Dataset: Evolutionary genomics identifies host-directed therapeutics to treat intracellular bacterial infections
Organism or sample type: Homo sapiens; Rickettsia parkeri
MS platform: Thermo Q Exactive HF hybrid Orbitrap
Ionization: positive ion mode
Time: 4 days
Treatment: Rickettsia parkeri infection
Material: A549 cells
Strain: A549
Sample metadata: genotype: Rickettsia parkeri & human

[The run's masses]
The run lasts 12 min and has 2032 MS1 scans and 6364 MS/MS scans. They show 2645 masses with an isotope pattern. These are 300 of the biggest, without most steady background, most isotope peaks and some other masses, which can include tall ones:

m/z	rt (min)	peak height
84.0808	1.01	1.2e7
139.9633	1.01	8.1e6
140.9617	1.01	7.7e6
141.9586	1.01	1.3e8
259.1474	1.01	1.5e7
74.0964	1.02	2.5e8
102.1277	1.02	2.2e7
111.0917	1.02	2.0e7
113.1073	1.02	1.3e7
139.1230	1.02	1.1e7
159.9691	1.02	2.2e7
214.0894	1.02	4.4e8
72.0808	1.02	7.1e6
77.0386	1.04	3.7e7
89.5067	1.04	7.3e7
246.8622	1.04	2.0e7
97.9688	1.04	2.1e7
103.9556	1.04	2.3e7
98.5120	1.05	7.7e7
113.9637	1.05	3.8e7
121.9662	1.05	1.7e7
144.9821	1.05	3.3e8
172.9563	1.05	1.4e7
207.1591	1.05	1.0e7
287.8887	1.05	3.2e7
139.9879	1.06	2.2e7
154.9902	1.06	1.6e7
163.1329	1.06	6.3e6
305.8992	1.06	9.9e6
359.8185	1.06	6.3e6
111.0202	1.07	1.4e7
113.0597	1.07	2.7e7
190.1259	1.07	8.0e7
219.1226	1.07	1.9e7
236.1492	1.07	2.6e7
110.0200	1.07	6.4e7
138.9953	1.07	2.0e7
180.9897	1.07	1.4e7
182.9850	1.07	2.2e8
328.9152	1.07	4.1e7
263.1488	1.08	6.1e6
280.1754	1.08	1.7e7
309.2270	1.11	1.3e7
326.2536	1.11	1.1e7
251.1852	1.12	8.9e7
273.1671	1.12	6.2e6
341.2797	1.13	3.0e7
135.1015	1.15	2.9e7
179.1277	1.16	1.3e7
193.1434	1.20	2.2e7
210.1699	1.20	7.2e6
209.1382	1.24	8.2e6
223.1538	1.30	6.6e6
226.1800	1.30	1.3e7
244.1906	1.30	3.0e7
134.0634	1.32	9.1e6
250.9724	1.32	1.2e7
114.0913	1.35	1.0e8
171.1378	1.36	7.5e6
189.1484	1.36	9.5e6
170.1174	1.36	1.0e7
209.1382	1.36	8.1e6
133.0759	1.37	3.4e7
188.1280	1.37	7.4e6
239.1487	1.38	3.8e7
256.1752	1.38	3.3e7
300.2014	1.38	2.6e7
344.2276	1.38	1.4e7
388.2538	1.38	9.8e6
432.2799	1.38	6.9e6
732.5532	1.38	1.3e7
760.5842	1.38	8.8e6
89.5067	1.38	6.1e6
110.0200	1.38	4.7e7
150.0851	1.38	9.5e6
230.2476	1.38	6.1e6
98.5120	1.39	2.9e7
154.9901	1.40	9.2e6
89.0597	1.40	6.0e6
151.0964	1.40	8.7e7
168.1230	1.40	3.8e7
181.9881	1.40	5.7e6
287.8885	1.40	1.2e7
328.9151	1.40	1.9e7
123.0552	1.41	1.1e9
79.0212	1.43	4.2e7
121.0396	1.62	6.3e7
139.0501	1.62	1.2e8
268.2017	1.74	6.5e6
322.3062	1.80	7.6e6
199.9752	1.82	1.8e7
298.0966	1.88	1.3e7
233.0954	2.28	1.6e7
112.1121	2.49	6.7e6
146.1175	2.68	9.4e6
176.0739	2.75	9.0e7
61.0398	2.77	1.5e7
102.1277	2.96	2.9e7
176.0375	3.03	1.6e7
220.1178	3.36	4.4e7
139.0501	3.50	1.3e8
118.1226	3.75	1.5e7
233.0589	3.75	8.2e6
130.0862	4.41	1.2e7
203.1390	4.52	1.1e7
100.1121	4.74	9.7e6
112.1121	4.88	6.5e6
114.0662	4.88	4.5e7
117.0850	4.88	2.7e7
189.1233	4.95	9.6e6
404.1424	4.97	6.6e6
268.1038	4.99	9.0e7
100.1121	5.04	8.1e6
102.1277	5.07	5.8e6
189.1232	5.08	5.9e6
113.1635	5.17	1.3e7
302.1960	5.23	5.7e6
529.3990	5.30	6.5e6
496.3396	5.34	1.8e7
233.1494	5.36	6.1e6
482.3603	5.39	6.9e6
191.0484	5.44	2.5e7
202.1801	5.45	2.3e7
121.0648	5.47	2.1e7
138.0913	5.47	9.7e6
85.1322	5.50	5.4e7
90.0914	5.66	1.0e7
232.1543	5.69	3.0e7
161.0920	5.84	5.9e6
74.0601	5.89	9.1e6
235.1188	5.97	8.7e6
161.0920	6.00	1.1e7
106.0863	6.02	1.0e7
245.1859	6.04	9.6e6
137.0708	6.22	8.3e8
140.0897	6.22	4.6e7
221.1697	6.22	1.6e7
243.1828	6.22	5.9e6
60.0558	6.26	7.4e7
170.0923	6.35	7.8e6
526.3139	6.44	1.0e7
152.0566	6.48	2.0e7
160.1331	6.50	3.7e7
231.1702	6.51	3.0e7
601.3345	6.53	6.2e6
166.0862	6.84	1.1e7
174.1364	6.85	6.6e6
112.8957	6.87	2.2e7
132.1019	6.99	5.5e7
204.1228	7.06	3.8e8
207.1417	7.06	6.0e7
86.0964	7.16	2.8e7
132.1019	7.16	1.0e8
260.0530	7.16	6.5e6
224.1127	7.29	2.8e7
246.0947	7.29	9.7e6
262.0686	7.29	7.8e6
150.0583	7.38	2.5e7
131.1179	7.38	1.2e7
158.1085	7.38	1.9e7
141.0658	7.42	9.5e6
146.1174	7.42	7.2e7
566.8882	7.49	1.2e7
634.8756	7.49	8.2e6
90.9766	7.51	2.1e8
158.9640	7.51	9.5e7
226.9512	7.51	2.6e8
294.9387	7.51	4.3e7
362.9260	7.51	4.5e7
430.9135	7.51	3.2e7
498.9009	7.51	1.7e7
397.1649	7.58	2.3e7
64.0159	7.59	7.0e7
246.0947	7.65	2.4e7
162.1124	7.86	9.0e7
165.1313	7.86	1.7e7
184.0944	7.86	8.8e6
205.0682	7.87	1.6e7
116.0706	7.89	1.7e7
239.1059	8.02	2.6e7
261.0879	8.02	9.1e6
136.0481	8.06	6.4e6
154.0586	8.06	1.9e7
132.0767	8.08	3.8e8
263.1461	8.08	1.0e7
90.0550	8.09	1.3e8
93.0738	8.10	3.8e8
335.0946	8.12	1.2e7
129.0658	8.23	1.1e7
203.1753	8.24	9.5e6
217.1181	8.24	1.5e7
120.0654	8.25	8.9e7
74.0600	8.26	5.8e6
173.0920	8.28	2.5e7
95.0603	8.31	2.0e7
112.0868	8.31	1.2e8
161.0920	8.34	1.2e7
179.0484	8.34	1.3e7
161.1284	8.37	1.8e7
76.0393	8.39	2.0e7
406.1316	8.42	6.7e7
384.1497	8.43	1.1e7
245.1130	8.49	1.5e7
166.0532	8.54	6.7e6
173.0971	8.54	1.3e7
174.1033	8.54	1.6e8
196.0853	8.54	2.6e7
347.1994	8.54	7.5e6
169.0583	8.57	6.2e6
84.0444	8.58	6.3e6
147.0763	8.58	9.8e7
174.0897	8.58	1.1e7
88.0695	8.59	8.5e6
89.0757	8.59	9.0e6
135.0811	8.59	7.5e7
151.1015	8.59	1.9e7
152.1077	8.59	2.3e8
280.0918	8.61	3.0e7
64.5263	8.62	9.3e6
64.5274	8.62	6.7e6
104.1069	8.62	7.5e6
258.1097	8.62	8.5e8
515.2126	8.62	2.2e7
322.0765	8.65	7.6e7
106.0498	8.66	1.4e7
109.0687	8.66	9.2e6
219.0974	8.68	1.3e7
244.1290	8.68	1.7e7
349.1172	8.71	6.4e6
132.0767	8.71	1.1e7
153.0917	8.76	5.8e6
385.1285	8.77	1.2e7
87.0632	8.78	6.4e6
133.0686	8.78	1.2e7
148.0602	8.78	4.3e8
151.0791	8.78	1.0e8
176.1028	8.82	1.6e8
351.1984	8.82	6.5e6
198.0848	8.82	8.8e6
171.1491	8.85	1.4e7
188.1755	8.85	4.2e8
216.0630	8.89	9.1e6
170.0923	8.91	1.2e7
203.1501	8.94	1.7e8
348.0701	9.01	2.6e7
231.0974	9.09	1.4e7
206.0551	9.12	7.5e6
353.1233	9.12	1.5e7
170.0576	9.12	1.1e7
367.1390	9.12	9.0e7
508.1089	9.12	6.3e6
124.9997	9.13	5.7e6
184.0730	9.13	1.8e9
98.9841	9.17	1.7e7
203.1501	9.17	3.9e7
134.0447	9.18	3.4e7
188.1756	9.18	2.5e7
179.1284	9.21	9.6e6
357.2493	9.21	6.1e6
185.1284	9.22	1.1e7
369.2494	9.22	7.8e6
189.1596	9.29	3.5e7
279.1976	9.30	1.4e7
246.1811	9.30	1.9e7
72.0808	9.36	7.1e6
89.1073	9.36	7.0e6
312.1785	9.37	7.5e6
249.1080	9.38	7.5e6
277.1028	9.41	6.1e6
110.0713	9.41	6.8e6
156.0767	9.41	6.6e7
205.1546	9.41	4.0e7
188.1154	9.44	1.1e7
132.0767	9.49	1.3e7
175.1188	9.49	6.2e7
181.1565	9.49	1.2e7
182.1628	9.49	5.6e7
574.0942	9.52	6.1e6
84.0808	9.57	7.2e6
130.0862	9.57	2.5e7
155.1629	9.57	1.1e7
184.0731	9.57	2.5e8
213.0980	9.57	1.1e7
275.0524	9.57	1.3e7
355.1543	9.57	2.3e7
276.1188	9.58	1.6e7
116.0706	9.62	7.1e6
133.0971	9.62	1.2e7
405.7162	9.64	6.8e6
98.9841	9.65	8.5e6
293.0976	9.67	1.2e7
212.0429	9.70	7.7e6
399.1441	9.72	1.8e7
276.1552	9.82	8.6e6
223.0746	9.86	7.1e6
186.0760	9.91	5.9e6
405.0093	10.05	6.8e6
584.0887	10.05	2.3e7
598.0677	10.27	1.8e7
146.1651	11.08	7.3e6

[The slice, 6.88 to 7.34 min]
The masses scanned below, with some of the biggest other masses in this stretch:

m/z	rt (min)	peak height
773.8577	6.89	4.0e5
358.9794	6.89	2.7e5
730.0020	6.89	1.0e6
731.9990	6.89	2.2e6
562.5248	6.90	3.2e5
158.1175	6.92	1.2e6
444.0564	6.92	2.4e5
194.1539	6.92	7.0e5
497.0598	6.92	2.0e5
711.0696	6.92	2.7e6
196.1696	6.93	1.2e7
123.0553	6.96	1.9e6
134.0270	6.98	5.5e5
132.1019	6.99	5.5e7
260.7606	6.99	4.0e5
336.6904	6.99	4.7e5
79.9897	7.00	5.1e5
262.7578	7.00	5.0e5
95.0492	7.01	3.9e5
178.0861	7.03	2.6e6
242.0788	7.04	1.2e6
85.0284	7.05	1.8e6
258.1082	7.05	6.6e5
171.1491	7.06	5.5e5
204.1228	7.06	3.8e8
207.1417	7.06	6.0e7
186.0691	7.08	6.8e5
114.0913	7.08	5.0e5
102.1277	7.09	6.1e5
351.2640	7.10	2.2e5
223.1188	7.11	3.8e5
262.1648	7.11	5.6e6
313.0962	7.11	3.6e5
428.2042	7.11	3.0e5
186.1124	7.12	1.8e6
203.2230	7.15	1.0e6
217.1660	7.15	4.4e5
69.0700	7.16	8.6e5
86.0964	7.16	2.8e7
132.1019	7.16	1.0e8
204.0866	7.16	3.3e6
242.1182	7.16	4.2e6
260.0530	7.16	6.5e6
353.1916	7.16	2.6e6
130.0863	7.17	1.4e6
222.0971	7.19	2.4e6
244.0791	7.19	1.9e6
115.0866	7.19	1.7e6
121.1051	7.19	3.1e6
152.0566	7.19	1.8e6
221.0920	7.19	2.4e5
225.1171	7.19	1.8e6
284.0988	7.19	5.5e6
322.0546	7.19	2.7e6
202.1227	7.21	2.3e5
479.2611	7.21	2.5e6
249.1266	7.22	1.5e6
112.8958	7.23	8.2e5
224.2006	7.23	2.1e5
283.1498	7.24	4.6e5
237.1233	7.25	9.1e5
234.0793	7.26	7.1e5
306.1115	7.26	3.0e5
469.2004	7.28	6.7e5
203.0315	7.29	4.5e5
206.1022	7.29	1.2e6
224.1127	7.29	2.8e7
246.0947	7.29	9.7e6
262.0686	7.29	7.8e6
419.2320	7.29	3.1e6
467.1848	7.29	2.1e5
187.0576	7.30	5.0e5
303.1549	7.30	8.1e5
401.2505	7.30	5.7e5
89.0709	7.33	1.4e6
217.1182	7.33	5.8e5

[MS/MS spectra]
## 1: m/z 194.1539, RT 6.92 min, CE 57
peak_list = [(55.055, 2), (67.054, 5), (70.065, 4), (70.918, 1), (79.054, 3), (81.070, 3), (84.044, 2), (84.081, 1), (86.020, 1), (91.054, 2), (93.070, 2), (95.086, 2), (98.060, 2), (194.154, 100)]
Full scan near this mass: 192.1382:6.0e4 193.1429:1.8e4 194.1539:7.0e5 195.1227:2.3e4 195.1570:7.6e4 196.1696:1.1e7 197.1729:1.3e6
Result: Ion C12H20NO+, likely [M+H]+ of C12H19NO; structure open.
Peak assignments:
  55.055 = C4H7+
  67.054 = C5H7+
  70.065 = C4H8N+
  79.054 = C6H7+
  81.070 = C6H9+
  84.044 = C4H6NO+
  84.081 = C5H10N+
  91.054 = C7H7+
  93.070 = C7H9+
  95.086 = C7H11+
  98.060 = C5H8NO+
  194.154 = C12H20NO+ precursor
Structure candidates for C12H19NO [M+H]+, most likely first:
  1-azatricyclo[7.3.1.05,13]tridecan-2-one, O=C1CCC2CCCC3CCCN1C32 0.15
  4-methyl-9-azatricyclo[7.3.0.03,5]dodecan-8-one, CC1C2CCC(=O)N3CCCC3CC12 0.06
  C=CCC1CCCC(=O)N2CCCC12 0.05
  other 0.74

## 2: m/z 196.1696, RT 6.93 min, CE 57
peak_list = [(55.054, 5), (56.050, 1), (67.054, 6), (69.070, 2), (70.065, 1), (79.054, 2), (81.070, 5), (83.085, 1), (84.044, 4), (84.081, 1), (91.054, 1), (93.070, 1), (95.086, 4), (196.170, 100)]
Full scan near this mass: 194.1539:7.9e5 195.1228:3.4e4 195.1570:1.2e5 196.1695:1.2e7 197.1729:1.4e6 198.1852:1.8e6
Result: Ion C12H22NO+, likely [M+H]+ of C12H21NO; structure open.
Peak assignments:
  55.054 = C4H7+
  56.050 = C3H6N+
  67.054 = C5H7+
  69.070 = C5H9+
  70.065 = C4H8N+
  79.054 = C6H7+
  81.070 = C6H9+
  83.085 = C6H11+
  84.044 = C4H6NO+
  84.081 = C5H10N+
  91.054 = C7H7+
  93.070 = C7H9+
  95.086 = C7H11+
  196.170 = C12H22NO+ precursor
Structure candidates for C12H21NO [M+H]+, most likely first:
  5-[(E)-oct-1-enyl]pyrrolidin-2-one, CCCCCCC=CC1CCC(=O)N1 0.17
  other 0.83

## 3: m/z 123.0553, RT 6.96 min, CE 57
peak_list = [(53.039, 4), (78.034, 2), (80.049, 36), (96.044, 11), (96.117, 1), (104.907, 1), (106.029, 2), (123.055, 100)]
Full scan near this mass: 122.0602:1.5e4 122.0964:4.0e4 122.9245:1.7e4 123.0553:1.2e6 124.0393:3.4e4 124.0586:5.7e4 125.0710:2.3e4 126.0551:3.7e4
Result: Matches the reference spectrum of Nicotinamide. Formula C6H6N2O, ion [M+H]+, structure O=C(N)c1cccnc1. Class: Pyridines and derivatives.
Peak assignments:
  53.039 = C4H5+
  78.034 = C5H4N+
  80.049 = C5H6N+
  96.044 = C5H6NO+
  106.029 = C6H4NO+
  123.055 = C6H7N2O+ precursor

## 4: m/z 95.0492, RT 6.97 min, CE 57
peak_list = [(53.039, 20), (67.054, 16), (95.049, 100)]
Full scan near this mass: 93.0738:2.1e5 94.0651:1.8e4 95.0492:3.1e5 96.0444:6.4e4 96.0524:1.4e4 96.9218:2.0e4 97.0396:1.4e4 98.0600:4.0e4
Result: The ion is C6H7O+. May be an in-source fragment.
Peak assignments:
  53.039 = C4H5+
  67.054 = C5H7+
  95.049 = C6H7O+ precursor

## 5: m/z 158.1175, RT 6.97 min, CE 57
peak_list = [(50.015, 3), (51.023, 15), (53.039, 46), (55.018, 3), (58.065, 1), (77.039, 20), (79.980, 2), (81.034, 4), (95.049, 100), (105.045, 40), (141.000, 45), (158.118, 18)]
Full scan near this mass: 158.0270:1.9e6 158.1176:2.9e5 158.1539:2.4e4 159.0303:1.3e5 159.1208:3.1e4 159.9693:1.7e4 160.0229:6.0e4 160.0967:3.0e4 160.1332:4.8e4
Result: The ion is C8H16NO2+.
Peak assignments:
  51.023 = C4H3+
  53.039 = C4H5+
  77.039 = C6H5+
  81.034 = C5H5O+
  95.049 = C6H7O+
  158.118 = C8H16NO2+ precursor

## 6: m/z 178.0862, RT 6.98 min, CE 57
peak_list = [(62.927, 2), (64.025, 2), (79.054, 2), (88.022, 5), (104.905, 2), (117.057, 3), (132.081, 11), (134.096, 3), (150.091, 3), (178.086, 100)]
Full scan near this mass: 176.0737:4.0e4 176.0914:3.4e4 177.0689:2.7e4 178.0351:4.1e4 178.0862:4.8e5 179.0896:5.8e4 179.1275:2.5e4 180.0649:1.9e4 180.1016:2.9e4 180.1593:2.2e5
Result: The ion is C10H12NO2+.
Peak assignments:
  79.054 = C6H7+
  117.057 = C8H7N+•
  132.081 = C9H10N+
  134.096 = C9H12N+
  150.091 = C9H12NO+
  178.086 = C10H12NO2+ precursor

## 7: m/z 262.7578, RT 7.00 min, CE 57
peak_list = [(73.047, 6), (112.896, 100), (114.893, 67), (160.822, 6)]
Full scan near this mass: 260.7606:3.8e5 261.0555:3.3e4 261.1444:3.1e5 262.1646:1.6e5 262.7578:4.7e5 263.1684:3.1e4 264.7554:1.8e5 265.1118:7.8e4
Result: Likely inorganic or metal-containing ion.

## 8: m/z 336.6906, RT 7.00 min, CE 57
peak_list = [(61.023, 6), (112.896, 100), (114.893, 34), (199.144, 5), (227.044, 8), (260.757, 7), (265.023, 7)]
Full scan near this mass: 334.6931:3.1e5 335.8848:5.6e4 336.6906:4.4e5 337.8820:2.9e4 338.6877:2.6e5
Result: Likely inorganic or metal-containing ion.

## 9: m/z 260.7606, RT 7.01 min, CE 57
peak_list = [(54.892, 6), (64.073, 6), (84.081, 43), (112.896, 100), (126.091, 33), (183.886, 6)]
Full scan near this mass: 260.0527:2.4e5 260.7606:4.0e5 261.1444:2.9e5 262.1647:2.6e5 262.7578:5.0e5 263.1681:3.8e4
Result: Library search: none. No confident formula.

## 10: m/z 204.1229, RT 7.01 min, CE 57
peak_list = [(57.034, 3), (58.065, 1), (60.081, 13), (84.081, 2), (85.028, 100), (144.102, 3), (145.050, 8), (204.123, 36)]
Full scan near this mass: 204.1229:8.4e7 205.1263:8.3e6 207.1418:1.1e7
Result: Acetylcarnitine, C9H17NO4, [M+H]+, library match (level 2). SMILES C(C)(=O)OC(CC(=O)[O-])C[N+](C)(C)C Lipid shorthand: CAR 2:0. Compound class: Lipids and lipid-like molecules > Fatty Acyls.
Peak assignments:
  57.034 = C3H5O+
  58.065 = C3H8N+ dimethyliminium
  60.081 = C3H10N+ protonated trimethylamine
  84.081 = C5H10N+
  85.028 = C4H5O2+ acylcarnitine marker
  144.102 = C7H14NO2+
  145.050 = C6H9O4+
  204.123 = C9H18NO4+ precursor

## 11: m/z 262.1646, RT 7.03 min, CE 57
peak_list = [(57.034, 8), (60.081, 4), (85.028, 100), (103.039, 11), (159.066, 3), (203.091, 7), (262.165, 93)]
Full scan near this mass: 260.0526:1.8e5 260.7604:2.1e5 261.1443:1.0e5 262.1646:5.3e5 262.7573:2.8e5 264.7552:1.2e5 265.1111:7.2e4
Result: [M+H]+ of CAR 5:0;O, C12H23NO5 (rule-based lipid annotation).
Peak assignments:
  57.034 = C3H5O+
  60.081 = C3H10N+
  85.028 = C4H5O2+
  103.039 = C4H7O3+
  203.091 = C9H15O5+
  262.165 = C12H24NO5+ precursor

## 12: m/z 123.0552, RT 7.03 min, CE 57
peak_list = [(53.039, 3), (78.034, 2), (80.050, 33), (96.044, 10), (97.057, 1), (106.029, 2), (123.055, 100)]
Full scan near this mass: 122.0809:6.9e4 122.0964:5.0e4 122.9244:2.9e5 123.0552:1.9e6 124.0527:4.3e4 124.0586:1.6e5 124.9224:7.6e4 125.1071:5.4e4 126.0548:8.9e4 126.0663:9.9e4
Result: [M+H]+, C6H6N2O, n1cccc(C(N)=O)c1, Nicotinamide [level 2]. Class: Organoheterocyclic compounds / Pyridines and derivatives.
Peak assignments:
  53.039 = C4H5+
  78.034 = C5H4N+
  80.050 = C5H6N+
  96.044 = C5H6NO+
  106.029 = C6H4NO+
  123.055 = C6H7N2O+ precursor

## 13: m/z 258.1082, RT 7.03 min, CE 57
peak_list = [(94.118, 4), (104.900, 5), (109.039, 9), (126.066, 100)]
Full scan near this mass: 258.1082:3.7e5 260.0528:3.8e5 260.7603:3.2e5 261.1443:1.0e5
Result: The ion is C10H16N3O5+.
Peak assignments:
  109.039 = C5H5N2O+
  126.066 = C5H8N3O+
Structure candidates for C10H15N3O5 [M+H]+, most likely first:
  5-Methylcytidine, Cc1cn(C2OC(CO)C(O)C2O)c(=O)nc1N 0.11
  other 0.89

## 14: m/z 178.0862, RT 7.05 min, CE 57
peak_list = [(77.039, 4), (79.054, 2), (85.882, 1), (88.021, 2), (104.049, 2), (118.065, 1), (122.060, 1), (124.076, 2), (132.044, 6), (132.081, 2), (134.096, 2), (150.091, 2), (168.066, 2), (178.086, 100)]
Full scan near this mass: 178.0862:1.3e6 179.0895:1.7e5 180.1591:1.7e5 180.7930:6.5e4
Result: The ion is C10H12NO2+.
Peak assignments:
  77.039 = C6H5+
  79.054 = C6H7+
  104.049 = C7H6N+
  118.065 = C8H8N+
  122.060 = C7H8NO+
  124.076 = C7H10NO+
  132.044 = C8H6NO+
  132.081 = C9H10N+
  134.096 = C9H12N+
  150.091 = C9H12NO+
  178.086 = C10H12NO2+ precursor

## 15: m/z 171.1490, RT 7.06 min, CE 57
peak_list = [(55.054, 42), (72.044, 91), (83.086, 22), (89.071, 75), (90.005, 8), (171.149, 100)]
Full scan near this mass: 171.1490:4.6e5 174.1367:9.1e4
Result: Ion C9H19N2O+, likely [M+H]+ of C9H18N2O; structure open.
Peak assignments:
  55.054 = C4H7+
  72.044 = C3H6NO+
  83.086 = C6H11+
  89.071 = C3H9N2O+
  171.149 = C9H19N2O+ precursor
Structure candidates for C9H18N2O [M+H]+, most likely first:
  3-Cyclohexyl-1,1-dimethylurea, CN(C)C(=O)NC1CCCCC1 0.26
  other 0.74

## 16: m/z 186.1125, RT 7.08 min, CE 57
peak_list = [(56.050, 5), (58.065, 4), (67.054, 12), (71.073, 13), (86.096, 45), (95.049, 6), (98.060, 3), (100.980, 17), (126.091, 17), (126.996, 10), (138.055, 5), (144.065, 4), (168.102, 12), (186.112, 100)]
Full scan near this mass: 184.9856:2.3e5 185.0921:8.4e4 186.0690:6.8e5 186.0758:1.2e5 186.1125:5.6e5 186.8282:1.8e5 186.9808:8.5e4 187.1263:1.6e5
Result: The ion is C9H16NO3+.
Peak assignments:
  56.050 = C3H6N+
  58.065 = C3H8N+
  67.054 = C5H7+
  86.096 = C5H12N+
  95.049 = C6H7O+
  98.060 = C5H8NO+
  126.091 = C7H12NO+
  138.055 = C7H8NO2+
  144.065 = C6H10NO3+
  168.102 = C9H14NO2+
  186.112 = C9H16NO3+ precursor

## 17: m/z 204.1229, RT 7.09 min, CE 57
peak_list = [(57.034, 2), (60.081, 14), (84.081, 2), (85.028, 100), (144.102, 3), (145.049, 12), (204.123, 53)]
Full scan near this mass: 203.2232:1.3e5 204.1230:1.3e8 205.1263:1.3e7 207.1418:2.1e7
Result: Neutral formula C9H17NO4 ([M+H]+); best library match Acetylcarnitine, SMILES CC(=O)OC(CC(=O)[O-])C[N+](C)(C)C. Compound class: Fatty Acyls.
Peak assignments:
  57.034 = C3H5O+
  60.081 = C3H10N+ protonated trimethylamine
  84.081 = C5H10N+
  85.028 = C4H5O2+ acylcarnitine marker
  144.102 = C7H14NO2+
  145.049 = C6H9O4+
  204.123 = C9H18NO4+ precursor

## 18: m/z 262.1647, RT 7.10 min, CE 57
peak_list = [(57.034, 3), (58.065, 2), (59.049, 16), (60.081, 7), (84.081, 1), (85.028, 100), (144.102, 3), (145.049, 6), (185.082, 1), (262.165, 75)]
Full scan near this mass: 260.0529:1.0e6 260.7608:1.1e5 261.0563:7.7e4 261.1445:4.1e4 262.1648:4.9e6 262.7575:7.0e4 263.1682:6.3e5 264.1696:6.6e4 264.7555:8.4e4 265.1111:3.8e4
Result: [M+H]+ of CAR 5:0;O, C12H23NO5 (rule-based lipid annotation). The places of the oxygens and of any double bond are not determined.
Peak assignments:
  59.049 = C3H7O+
  60.081 = C3H10N+
  85.028 = C4H5O2+
  145.049 = C6H9O4+
  262.165 = C12H24NO5+ precursor

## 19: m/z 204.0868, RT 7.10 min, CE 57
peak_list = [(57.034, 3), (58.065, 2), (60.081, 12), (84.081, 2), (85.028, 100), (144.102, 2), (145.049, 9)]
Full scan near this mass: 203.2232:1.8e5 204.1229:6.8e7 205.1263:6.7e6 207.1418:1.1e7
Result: The ion is C8H14NO5+.
Peak assignments:
  60.081 = C3H10N+
  85.028 = C4H5O2+
  145.049 = C6H9O4+

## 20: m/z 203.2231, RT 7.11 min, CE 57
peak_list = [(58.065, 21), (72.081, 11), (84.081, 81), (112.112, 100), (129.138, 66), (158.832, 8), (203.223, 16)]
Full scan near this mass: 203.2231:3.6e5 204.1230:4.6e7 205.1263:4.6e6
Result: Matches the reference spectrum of Spermine. Formula C10H26N4, ion [M+H]+, structure NCCCNCCCCNCCCN. Belongs to Organic nitrogen compounds / Organonitrogen compounds.
Peak assignments:
  58.065 = C3H8N+
  72.081 = C4H10N+
  84.081 = C5H10N+
  129.138 = C7H17N2+ (*CCCCNCCCN)
  203.223 = C10H27N4+ precursor

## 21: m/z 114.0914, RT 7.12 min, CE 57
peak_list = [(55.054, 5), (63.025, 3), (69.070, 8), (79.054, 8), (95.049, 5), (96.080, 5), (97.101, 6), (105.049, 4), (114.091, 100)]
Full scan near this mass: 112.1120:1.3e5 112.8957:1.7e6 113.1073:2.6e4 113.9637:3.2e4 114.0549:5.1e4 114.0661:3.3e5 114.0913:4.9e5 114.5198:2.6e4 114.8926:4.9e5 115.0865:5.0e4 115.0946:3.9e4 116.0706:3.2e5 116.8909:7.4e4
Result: Ion C6H12NO+, likely [M+H]+ of C6H11NO; structure open.
Peak assignments:
  55.054 = C4H7+
  69.070 = C5H9+
  79.054 = C6H7+
  96.080 = C6H10N+
  114.091 = C6H12NO+ precursor
Structure candidates for C6H11NO [M+H]+, most likely first:
  Caprolactam, OC1=NCCCCC1 0.37
  other 0.63

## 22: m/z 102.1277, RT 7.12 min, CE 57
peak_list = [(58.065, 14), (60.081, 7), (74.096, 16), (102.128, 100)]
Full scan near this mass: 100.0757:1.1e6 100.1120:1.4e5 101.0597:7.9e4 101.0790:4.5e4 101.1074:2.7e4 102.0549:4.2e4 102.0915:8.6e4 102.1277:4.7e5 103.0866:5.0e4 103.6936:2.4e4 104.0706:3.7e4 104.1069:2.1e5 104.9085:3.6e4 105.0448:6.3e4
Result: Ion C6H16N+, likely [M+H]+ of C6H15N; structure open. Class: Organonitrogen compounds.
Peak assignments:
  58.065 = C3H8N+
  60.081 = C3H10N+
  74.096 = C4H12N+
  102.128 = C6H16N+ precursor
Structure candidates for C6H15N [M+H]+, most likely first:
  Triethylamine, CCN(CC)CC 0.39
  hexylamine, CCCCCCN 0.18
  1,3-Dimethylbutylamine, CC(C)CC(C)N 0.03
  other 0.40

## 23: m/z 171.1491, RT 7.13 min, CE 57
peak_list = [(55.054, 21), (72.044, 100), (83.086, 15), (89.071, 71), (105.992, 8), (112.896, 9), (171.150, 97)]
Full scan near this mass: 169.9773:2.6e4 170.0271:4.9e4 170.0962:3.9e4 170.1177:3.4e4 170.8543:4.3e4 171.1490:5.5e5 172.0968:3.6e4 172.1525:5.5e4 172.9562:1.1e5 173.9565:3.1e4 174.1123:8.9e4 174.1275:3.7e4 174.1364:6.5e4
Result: Ion C9H19N2O+, likely [M+H]+ of C9H18N2O; structure open.
Peak assignments:
  55.054 = C4H7+
  72.044 = C3H6NO+
  83.086 = C6H11+
  89.071 = C3H9N2O+
  171.150 = C9H19N2O+ precursor
Structure candidates for C9H18N2O [M+H]+, most likely first:
  3-Cyclohexyl-1,1-dimethylurea, CN(C)C(=O)NC1CCCCC1 0.28
  other 0.72

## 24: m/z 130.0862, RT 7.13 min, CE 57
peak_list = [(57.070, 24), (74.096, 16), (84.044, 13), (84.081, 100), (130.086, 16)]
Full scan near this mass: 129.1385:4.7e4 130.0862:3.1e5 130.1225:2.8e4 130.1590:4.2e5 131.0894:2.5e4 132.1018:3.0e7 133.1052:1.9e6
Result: Ion C6H12NO2+, likely [M+H]+ of C6H11NO2; structure open. Class: Carboxylic acids and derivatives.
Peak assignments:
  57.070 = C4H9+
  74.096 = C4H12N+
  84.044 = C4H6NO+
  84.081 = C5H10N+
  130.086 = C6H12NO2+ precursor
Structure candidates for C6H11NO2 [M+H]+, most likely first:
  Pipecolic acid, O=C(O)C1CCCCN1 0.10
  other 0.90

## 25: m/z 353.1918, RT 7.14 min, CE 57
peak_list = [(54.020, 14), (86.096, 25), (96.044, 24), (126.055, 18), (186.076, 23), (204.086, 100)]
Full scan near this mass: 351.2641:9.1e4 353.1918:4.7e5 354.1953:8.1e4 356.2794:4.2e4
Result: The ion is best explained as C14H29N2O8+.
Peak assignments:
  86.096 = C5H12N+
  96.044 = C5H6NO+
  126.055 = C6H8NO2+
  186.076 = C8H12NO4+
  204.086 = C8H14NO5+

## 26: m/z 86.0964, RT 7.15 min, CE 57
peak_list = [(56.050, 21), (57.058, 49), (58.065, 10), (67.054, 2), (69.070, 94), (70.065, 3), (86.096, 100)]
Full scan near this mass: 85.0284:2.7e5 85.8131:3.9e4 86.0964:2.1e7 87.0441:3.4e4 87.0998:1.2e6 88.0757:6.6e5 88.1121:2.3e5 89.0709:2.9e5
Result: The ion is C5H12N+.
Peak assignments:
  56.050 = C3H6N+
  58.065 = C3H8N+
  69.070 = C5H9+
  86.096 = C5H12N+ precursor

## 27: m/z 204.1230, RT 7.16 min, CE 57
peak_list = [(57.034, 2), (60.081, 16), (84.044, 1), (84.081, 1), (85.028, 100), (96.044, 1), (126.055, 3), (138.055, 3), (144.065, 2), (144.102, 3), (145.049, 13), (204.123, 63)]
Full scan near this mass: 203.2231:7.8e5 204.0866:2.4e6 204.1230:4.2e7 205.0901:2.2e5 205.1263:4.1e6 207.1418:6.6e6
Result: Putatively Acetylcarnitine (C9H17NO4, [M+H]+): CC(=O)OC(CC(=O)[O-])C[N+](C)(C)C In shorthand, CAR 2:0. Compound class: Lipids and lipid-like molecules > Fatty Acyls.
Peak assignments:
  57.034 = C3H5O+
  60.081 = C3H10N+ protonated trimethylamine
  84.081 = C5H10N+
  85.028 = C4H5O2+ acylcarnitine marker
  144.102 = C7H14NO2+
  145.049 = C6H9O4+
  204.123 = C9H18NO4+ precursor

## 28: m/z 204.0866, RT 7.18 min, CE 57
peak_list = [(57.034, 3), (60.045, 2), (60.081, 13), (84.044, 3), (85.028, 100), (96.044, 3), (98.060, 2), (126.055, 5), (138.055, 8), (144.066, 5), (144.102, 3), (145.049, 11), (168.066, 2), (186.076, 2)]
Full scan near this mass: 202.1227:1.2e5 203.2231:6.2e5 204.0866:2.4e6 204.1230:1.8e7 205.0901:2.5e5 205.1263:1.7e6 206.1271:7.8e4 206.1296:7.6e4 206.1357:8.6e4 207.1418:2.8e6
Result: Comes out with scan 25, whose fragments include this mass, so it may be a piece broken off in the ion source. From this scan alone: The ion is C8H14NO5+.
Peak assignments:
  60.081 = C3H10N+
  85.028 = C4H5O2+
  126.055 = C6H8NO2+
  138.055 = C7H8NO2+
  144.066 = C6H10NO3+
  145.049 = C6H9O4+

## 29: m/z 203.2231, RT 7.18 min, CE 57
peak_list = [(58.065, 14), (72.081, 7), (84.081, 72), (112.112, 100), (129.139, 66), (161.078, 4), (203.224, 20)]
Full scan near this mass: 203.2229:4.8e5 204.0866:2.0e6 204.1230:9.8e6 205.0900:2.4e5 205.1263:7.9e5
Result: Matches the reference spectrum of Spermine. Formula C10H26N4, ion [M+H]+, structure NCCCNCCCCNCCCN. (Organic nitrogen compounds / Organonitrogen compounds).
Peak assignments:
  58.065 = C3H8N+
  72.081 = C4H10N+
  84.081 = C5H10N+
  129.139 = C7H17N2+ (*CCCCNCCCN)
  203.224 = C10H27N4+ precursor

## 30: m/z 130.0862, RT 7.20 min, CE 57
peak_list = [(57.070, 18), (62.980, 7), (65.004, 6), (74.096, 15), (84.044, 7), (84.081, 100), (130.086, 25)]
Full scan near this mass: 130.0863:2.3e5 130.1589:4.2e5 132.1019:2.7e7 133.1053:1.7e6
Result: Ion C6H12NO2+, likely [M+H]+ of C6H11NO2; structure open. Class: Carboxylic acids and derivatives.
Peak assignments:
  57.070 = C4H9+
  74.096 = C4H12N+
  84.044 = C4H6NO+
  84.081 = C5H10N+
  130.086 = C6H12NO2+ precursor
Structure candidates for C6H11NO2 [M+H]+, most likely first:
  Pipecolic acid, O=C(O)C1CCCCN1 0.10
  other 0.90

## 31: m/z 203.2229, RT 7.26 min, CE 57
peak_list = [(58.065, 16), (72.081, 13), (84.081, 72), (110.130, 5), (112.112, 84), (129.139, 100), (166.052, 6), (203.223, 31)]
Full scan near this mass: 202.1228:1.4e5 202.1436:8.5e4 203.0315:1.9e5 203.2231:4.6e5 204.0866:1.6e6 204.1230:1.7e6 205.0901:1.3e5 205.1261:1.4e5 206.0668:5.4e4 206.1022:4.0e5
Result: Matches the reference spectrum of Spermine. Formula C10H26N4, ion [M+H]+, structure NCCCNCCCCNCCCN. Compound class: Organonitrogen compounds.
Peak assignments:
  58.065 = C3H8N+
  72.081 = C4H10N+
  84.081 = C5H10N+
  129.139 = C7H17N2+ (*CCCCNCCCN)
  203.223 = C10H27N4+ precursor

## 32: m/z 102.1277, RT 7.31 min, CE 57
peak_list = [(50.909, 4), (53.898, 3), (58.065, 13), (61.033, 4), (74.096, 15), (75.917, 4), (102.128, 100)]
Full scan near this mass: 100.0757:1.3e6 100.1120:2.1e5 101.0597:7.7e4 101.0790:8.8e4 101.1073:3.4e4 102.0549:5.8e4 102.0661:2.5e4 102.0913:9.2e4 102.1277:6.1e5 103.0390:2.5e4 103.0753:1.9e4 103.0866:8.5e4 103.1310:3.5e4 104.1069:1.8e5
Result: Ion C6H16N+, likely [M+H]+ of C6H15N; structure open. Class: Organonitrogen compounds.
Peak assignments:
  58.065 = C3H8N+
  74.096 = C4H12N+
  102.128 = C6H16N+ precursor
Structure candidates for C6H15N [M+H]+, most likely first:
  Triethylamine, CCN(CC)CC 0.46
  hexylamine, CCCCCCN 0.21
  1,3-Dimethylbutylamine, CC(C)CC(C)N 0.05
  other 0.28

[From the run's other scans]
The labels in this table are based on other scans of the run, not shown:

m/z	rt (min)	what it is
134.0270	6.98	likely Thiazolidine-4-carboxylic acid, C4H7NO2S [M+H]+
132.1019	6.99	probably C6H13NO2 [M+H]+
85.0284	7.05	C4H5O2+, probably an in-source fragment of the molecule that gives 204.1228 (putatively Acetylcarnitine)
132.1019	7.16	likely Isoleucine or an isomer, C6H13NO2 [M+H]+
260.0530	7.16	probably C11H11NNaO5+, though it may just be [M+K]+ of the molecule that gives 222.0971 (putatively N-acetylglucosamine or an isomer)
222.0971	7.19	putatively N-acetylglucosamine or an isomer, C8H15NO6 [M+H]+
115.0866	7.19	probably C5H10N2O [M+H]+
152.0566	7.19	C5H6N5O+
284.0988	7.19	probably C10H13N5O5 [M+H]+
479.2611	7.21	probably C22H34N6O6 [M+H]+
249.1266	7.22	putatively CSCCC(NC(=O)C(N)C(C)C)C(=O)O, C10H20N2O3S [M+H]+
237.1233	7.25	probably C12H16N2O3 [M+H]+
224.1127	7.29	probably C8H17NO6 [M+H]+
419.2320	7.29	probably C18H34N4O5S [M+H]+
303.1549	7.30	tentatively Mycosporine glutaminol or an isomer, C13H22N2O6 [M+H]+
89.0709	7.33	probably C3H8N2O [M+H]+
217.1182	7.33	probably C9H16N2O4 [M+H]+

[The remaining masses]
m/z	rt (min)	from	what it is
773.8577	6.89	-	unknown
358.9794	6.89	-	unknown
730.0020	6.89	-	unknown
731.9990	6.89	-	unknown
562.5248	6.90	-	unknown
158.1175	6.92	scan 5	C8H16NO2+
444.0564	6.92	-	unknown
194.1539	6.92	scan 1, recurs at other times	probably C12H19NO [M+H]+ (perhaps background, or a peak's tail)
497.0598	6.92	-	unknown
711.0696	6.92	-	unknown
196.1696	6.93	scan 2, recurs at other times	probably C12H21NO [M+H]+ (perhaps background, or a peak's tail)
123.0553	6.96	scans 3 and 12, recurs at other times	putatively Nicotinamide, C6H6N2O [M+H]+ (perhaps background, or a peak's tail)
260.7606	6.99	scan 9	unknown
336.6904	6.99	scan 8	probably an inorganic or metal-containing ion
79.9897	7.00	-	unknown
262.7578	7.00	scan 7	probably an inorganic or metal-containing ion
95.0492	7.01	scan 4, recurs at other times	C6H7O+ (perhaps background, or a peak's tail)
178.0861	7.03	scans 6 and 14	C10H12NO2+
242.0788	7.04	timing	probably [M+K]+ of the molecule that gives 204.1228 (putatively Acetylcarnitine)
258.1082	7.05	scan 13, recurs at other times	C10H16N3O5+ (perhaps background, or a peak's tail)
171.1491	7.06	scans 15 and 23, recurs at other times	probably C9H18N2O [M+H]+ (perhaps background, or a peak's tail)
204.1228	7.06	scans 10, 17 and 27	putatively Acetylcarnitine, C9H17NO4 [M+H]+
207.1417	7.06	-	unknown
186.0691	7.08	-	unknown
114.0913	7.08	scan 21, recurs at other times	probably C6H11NO [M+H]+ (perhaps background, or a peak's tail)
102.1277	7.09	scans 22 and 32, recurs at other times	probably C6H15N [M+H]+ (perhaps background, or a peak's tail)
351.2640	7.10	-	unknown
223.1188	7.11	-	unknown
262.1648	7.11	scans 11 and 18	CAR 5:0;O, C12H23NO5 [M+H]+
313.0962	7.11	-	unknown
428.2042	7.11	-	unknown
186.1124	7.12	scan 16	C9H16NO3+
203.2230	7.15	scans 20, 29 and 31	putatively Spermine, C10H26N4 [M+H]+
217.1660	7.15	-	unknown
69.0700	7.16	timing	probably an in-source fragment of the molecule that gives 86.0964 (C5H12N+)
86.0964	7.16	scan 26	C5H12N+
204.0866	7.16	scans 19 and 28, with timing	C8H14NO5+, probably an in-source fragment of the molecule that gives 353.1916 (C14H29N2O8+)
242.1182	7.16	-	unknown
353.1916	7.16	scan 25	C14H29N2O8+
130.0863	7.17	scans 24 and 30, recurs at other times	probably C6H11NO2 [M+H]+ (perhaps background, or a peak's tail)
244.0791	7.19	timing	probably [M+Na]+ of the molecule that gives 222.0971 (putatively N-acetylglucosamine or an isomer)
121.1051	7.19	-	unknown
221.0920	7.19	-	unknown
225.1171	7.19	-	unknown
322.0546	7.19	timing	probably [M+K]+ of the molecule that gives 284.0988 (C10H13N5O5)
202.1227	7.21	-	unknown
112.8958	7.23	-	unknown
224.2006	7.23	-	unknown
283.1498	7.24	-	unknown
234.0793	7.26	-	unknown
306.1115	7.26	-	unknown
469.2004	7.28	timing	probably [2M+Na]+ of the molecule that gives 224.1127 (C8H17NO6)
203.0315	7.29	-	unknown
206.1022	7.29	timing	probably [M+H-H2O]+ of the molecule that gives 224.1127 (C8H17NO6)
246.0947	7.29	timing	probably [M+Na]+ of the molecule that gives 224.1127 (C8H17NO6)
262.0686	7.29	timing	probably [M+K]+ of the molecule that gives 224.1127 (C8H17NO6)
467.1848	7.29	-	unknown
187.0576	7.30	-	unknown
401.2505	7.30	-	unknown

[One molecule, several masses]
- At 7.06 min, 3 masses probably come from one molecule, putatively Acetylcarnitine (C9H17NO4): 204.1228 [M+H]+, 242.0788 [M+K]+ and 85.0284 fragment.
- At 7.19 min, 2 masses probably come from one molecule, putatively N-acetylglucosamine or an isomer (C8H15NO6): 222.0971 [M+H]+ and 244.0791 [M+Na]+.
- At 7.19 min, 2 masses probably come from one molecule, C10H13N5O5: 284.0988 [M+H]+ and 322.0546 [M+K]+.
- At 7.29 min, 5 masses probably come from one molecule, C8H17NO6: 224.1127 [M+H]+, 246.0947 [M+Na]+, 262.0686 [M+K]+, 206.1022 [M+H-H2O]+ and 469.2004 [2M+Na]+.